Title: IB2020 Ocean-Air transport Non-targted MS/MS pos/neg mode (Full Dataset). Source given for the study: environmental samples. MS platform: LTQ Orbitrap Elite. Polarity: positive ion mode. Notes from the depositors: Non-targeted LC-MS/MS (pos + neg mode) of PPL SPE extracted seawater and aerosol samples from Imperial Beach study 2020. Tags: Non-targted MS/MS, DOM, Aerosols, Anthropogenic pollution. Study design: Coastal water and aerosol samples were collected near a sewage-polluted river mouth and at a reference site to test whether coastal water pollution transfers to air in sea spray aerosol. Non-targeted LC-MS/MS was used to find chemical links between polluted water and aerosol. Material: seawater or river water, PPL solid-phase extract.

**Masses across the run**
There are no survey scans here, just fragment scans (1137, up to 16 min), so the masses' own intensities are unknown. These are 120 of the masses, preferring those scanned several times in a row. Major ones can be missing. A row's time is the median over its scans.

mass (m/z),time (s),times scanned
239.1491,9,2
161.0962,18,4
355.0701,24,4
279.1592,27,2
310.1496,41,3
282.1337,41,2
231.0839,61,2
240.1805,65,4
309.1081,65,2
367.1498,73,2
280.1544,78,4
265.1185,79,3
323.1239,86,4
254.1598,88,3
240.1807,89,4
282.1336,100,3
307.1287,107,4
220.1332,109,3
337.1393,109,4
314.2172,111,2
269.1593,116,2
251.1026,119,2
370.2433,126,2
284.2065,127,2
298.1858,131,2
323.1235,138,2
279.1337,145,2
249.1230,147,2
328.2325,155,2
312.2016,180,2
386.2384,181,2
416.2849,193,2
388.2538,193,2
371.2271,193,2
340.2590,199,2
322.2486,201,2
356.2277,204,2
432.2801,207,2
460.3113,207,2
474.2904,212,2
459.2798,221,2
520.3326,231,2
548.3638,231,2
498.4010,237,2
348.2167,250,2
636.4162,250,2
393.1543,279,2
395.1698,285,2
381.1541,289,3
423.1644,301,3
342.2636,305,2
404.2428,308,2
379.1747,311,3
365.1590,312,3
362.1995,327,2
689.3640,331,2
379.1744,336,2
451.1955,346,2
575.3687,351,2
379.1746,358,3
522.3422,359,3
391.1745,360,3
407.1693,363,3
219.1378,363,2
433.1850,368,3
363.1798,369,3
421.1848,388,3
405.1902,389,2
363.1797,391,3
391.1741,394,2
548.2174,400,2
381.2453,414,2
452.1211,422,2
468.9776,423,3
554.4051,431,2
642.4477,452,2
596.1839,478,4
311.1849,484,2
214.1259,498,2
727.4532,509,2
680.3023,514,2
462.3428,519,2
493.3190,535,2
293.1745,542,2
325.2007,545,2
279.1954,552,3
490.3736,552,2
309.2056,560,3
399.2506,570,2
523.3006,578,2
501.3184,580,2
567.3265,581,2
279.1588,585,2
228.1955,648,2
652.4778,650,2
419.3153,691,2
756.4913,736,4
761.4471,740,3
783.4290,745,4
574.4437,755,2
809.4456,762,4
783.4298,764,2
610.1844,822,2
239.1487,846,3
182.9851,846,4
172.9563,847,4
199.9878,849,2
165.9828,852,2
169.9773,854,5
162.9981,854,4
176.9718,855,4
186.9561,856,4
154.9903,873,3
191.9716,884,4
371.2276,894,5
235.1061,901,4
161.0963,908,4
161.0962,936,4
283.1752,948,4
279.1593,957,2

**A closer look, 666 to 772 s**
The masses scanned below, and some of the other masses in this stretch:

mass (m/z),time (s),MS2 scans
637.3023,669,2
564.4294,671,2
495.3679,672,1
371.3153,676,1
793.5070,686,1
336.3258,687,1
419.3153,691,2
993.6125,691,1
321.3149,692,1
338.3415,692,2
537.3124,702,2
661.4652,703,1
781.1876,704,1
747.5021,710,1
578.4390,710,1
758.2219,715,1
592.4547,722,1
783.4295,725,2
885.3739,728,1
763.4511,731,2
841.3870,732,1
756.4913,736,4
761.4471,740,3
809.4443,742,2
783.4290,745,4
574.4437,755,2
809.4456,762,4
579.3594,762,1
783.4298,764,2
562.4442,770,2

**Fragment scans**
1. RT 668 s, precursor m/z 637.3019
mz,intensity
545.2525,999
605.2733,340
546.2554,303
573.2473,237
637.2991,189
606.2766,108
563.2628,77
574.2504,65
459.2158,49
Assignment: Likely formula C37H40N4O6 ([M+H]+, ion C37H41N4O6+). Likely class: Tetrapyrroles and derivatives.
Assigned peaks: 545.2525 C34H33N4O3+ (C3H8O3 lost) | 563.2628 C34H35N4O4+ (C3H6O2 lost) | 573.2473 C35H33N4O4+ | 605.2733 C36H37N4O5+ (CH4O lost) | 637.2991 C37H41N4O6+ (precursor)
Structure candidates for C37H40N4O6 [M+H]+, most likely first: C=Cc1c(C)c2cc3[nH]c(cc4nc(c(CC(=O)OC)c5nc(cc1[nH]2)C(C)=C5C(=O)OC)C(CCC(=O)OC)C4C)c(C)c3C=C (0.33) | C=Cc1cc2cc3[nH]c(cc4nc(cc5nc(cc1[nH]2)C(C)=C5CCC(=O)OC)C(CCC(=O)OC)=C4C)c(C)c3CCC(=O)OC (0.03) | none of these (0.64)

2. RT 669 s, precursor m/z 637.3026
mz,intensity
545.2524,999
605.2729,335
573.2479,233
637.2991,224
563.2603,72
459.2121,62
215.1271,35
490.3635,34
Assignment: Likely formula C37H40N4O6 ([M+H]+, ion C37H41N4O6+). Likely class: Tetrapyrroles and derivatives.
Assigned peaks: 545.2524 C34H33N4O3+ (C3H8O3 lost) | 573.2479 C35H33N4O4+ | 605.2729 C36H37N4O5+ (CH4O lost) | 637.2991 C37H41N4O6+ (precursor)
Structure candidates for C37H40N4O6 [M+H]+, most likely first: C=Cc1c(C)c2cc3nc(c(CC(=O)OC)c4nc(cc5[nH]c(cc1[nH]2)c(C)c5CC)C(C)=C4C(=O)OC)C(=CCC(=O)OC)C3C (0.26) | C=Cc1c(C)c2cc3nc(c(CCC(=O)OC)c4nc(cc5[nH]c(cc1[nH]2)c(C)c5CC)C(C)=C4C(=O)OC)C(CCC(=O)O)=C3C (0.03) | none of these (0.71)

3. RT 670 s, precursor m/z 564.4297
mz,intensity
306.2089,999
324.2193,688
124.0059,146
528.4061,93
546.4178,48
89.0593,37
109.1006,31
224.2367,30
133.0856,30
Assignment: Likely formula C30H61NO6S ([M+H]+, ion C30H62NO6S+).
Assigned peaks: 124.0059 C2H6NO3S+ | 306.2089 C15H32NO3S+ | 324.2193 C15H34NO4S+ | 528.4061 C30H58NO4S+ (2 H2O lost) | 546.4178 C30H60NO5S+ (H2O lost)
Structure candidates for C30H61NO6S [M+H]+, most likely first: CCCCCCCCCCCCCC(O)C(=O)NC(CS(=O)(=O)O)C(O)CCCCCCCCCCCC (0.13) | none of these (0.87)

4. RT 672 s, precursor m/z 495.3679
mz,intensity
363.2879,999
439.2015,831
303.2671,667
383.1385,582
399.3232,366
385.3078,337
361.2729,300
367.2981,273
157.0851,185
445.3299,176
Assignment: Likely formula C29H50O6 ([M+H]+, ion C29H51O6+).
Assigned peaks: 157.0851 C8H13O3+ | 303.2671 C21H35O+ | 361.2729 C23H37O3+ | 363.2879 C23H39O3+ | 367.2981 C26H39O+ | 385.3078 C26H41O2+ | 399.3232 C27H43O2+ | 445.3299 C28H45O4+

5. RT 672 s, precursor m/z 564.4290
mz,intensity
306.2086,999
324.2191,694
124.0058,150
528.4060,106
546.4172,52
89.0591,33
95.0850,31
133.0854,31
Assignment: Likely formula C30H61NO6S ([M+H]+, ion C30H62NO6S+). Likely class: Fatty Acyls.
Assigned peaks: 124.0058 C2H6NO3S+ | 306.2086 C15H32NO3S+ | 324.2191 C15H34NO4S+ | 528.4060 C30H58NO4S+ (2 H2O lost) | 546.4172 C30H60NO5S+ (H2O lost)
Structure candidates for C30H61NO6S [M+H]+, most likely first: CCCCCCCCCCCCCC(O)C(=O)NC(CS(=O)(=O)O)C(O)CCCCCCCCCCCC (0.13) | none of these (0.87)

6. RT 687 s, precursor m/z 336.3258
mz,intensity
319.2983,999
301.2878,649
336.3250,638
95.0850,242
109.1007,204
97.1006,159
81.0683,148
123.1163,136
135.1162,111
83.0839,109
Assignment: The ion is C22H42NO+.
Assigned peaks: 95.0850 C7H11+ | 97.1006 C7H13+ | 109.1007 C8H13+ | 123.1163 C9H15+ | 135.1162 C10H15+ | 301.2878 C22H37+ (H2O + NH3 lost) | 319.2983 C22H39O+ (NH3 lost) | 336.3250 C22H42NO+ (precursor)

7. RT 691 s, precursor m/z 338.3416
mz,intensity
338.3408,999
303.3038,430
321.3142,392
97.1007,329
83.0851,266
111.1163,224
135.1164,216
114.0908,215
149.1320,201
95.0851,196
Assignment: C22H43NO, seen as [M+H]+: FA 22:1 amide.
Assigned peaks: 83.0851 C6H11+ | 95.0851 C7H11+ | 97.1007 C7H13+ | 111.1163 C8H15+ | 114.0908 C6H12NO+ | 135.1164 C10H15+ | 149.1320 C11H17+ | 303.3038 C22H39+ (H2O + NH3 lost) | 321.3142 C22H41O+ (NH3 lost) | 338.3408 C22H44NO+ (precursor)

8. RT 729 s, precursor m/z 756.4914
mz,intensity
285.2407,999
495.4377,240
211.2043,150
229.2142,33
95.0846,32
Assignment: Lipid: SQDG 14:0_14:0 (C37H70O12S, [M+NH4]+).
Assigned peaks: 211.2043 C14H27O+ | 285.2407 C17H33O3+ | 495.4377 C31H59O4+

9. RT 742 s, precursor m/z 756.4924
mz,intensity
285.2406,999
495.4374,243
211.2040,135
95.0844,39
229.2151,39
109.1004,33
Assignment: SQDG 14:0_14:0, C37H70O12S, [M+NH4]+; sulfoquinovosyldiacylglycerol by its class-specific fragments.
Assigned peaks: 211.2040 C14H27O+ | 285.2406 C17H33O3+ | 495.4374 C31H59O4+

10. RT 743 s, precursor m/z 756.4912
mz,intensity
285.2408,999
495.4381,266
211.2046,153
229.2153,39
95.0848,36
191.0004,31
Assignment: Level 3: SQDG 14:0_14:0 | C37H70O12S | [M+NH4]+.
Assigned peaks: 211.2046 C14H27O+ | 285.2408 C17H33O3+ | 495.4381 C31H59O4+

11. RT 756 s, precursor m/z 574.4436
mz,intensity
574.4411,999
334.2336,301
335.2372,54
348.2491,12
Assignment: Likely formula C33H61NO5 ([M+Na]+, ion C33H61NNaO5+). Likely class: Carboxylic acids and derivatives.
Assigned peaks: 334.2336 C18H33NNaO3+ | 574.4411 C33H61NNaO5+ (precursor)
Structure candidates for C33H61NO5 [M+Na]+, most likely first: CC(C)CCCCCCCC=CCCC(=O)OC(CCCCCCCCCCC(C)C)CC(=O)NCC(=O)O (0.24) | 2-[8-[(Z)-pentadec-9-enoyl]oxyhexadecanoylamino]acetic acid, CCCCCC=CCCCCCCCC(=O)OC(CCCCCCCC)CCCCCCC(=O)NCC(=O)O (0.13) | none of these (0.63)

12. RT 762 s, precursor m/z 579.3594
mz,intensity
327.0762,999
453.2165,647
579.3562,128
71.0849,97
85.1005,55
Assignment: Likely formula C36H51O4P ([M+H]+, ion C36H52O4P+). Likely class: Organic phosphoric acids and derivatives.
Assigned peaks: 71.0849 C5H11+ | 85.1005 C6H13+ | 327.0762 C18H16O4P+ | 453.2165 C27H34O4P+ | 579.3562 C36H52O4P+ (precursor)
Structure candidates for C36H51O4P [M+H]+, most likely first: bis(4-nonylphenyl) phenyl phosphate, CCCCCCCCCc1ccc(OP(=O)(Oc2ccccc2)Oc2ccc(CCCCCCCCC)cc2)cc1 (0.05) | bis(2-nonylphenyl) phenyl phosphate, CCCCCCCCCc1ccccc1OP(=O)(Oc1ccccc1)Oc1ccccc1CCCCCCCCC (0.05) | none of these (0.90)

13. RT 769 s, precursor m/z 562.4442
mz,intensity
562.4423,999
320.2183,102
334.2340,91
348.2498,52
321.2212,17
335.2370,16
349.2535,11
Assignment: Likely formula C32H61NO5 ([M+Na]+, ion C32H61NNaO5+). Likely class: Carboxylic acids and derivatives.
Assigned peaks: 320.2183 C17H31NNaO3+ | 334.2340 C18H33NNaO3+ | 348.2498 C19H35NNaO3+ | 562.4423 C32H61NNaO5+ (precursor)
Structure candidates for C32H61NO5 [M+Na]+, most likely first: 2-(8-pentadecanoyloxypentadecanoylamino)acetic acid, CCCCCCCCCCCCCCC(=O)OC(CCCCCCC)CCCCCCC(=O)NCC(=O)O (0.12) | 2-(8-tetradecanoyloxyhexadecanoylamino)acetic acid, CCCCCCCCCCCCCC(=O)OC(CCCCCCCC)CCCCCCC(=O)NCC(=O)O (0.07) | CC(C)CCCCCCCCCCCC(=O)OC(CCCCCCCCCC(C)C)CC(=O)NCC(=O)O (0.06) | CC(C)CCCCCCCCCCCC(CC(=O)NCC(=O)O)OC(=O)CCCCCCCCCC(C)C (in silico) (0.05) | CCCCCCCCCCCCCC(=O)OC(CCCCCCCCCCCCC)CC(=O)NCC(=O)O (in silico) (0.03) | none of these (0.67)

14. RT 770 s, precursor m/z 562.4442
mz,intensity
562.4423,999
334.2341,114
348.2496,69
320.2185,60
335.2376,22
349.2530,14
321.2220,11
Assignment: Likely formula C32H61NO5 ([M+Na]+, ion C32H61NNaO5+). Likely class: Carboxylic acids and derivatives.
Assigned peaks: 320.2185 C17H31NNaO3+ | 334.2341 C18H33NNaO3+ | 348.2496 C19H35NNaO3+ | 562.4423 C32H61NNaO5+ (precursor)
Structure candidates for C32H61NO5 [M+Na]+, most likely first: 2-(8-tetradecanoyloxyhexadecanoylamino)acetic acid, CCCCCCCCCCCCCC(=O)OC(CCCCCCCC)CCCCCCC(=O)NCC(=O)O (0.14) | CC(C)CCCCCCCCCCC(=O)OC(CCCCCCCCCCC(C)C)CC(=O)NCC(=O)O (0.07) | CCCCCCCCCCCCCC(=O)OC(CCCCCCCCCCCCC)CC(=O)NCC(=O)O (in silico) (0.06) | none of these (0.73)

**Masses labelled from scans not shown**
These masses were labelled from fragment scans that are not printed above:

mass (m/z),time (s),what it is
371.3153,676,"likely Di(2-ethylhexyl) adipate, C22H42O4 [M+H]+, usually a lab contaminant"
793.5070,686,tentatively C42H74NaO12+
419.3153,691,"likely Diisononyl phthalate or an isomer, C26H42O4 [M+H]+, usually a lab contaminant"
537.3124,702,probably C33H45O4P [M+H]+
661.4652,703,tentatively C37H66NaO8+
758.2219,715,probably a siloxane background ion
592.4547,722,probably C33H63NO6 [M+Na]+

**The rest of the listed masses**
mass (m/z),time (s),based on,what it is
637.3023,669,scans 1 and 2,probably C37H40N4O6 [M+H]+
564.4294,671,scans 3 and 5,probably C30H61NO6S [M+H]+
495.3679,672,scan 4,probably C29H50O6 [M+H]+
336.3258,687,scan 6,C22H42NO+
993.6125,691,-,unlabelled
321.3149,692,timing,"probably [M+H-NH3]+ of the molecule that gives 338.3415 (putatively FA 22:1 amide), usually a lab contaminant"
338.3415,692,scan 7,"putatively FA 22:1 amide, C22H43NO [M+H]+, usually a lab contaminant"
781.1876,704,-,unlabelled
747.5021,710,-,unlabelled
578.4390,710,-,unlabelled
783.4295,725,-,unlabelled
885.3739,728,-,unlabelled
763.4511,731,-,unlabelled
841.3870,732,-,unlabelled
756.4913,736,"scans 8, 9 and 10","SQDG 14:0_14:0, C37H70O12S [M+NH4]+"
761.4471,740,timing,probably [M+Na]+ of the molecule that gives 756.4913 (SQDG 14:0_14:0)
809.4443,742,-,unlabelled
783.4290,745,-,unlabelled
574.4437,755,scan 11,probably C33H61NO5 [M+Na]+
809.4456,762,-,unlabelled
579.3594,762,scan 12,probably C36H51O4P [M+H]+
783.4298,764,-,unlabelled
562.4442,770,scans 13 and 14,probably C32H61NO5 [M+Na]+

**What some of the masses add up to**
- At 692 s, 2 masses probably come from one molecule, putatively FA 22:1 amide (C22H43NO), usually a lab contaminant: 338.3415 [M+H]+ and 321.3149 [M+H-NH3]+.
- At 736 s, 2 masses probably come from one molecule, SQDG 14:0_14:0 (C37H70O12S): 756.4913 [M+NH4]+ and 761.4471 [M+Na]+.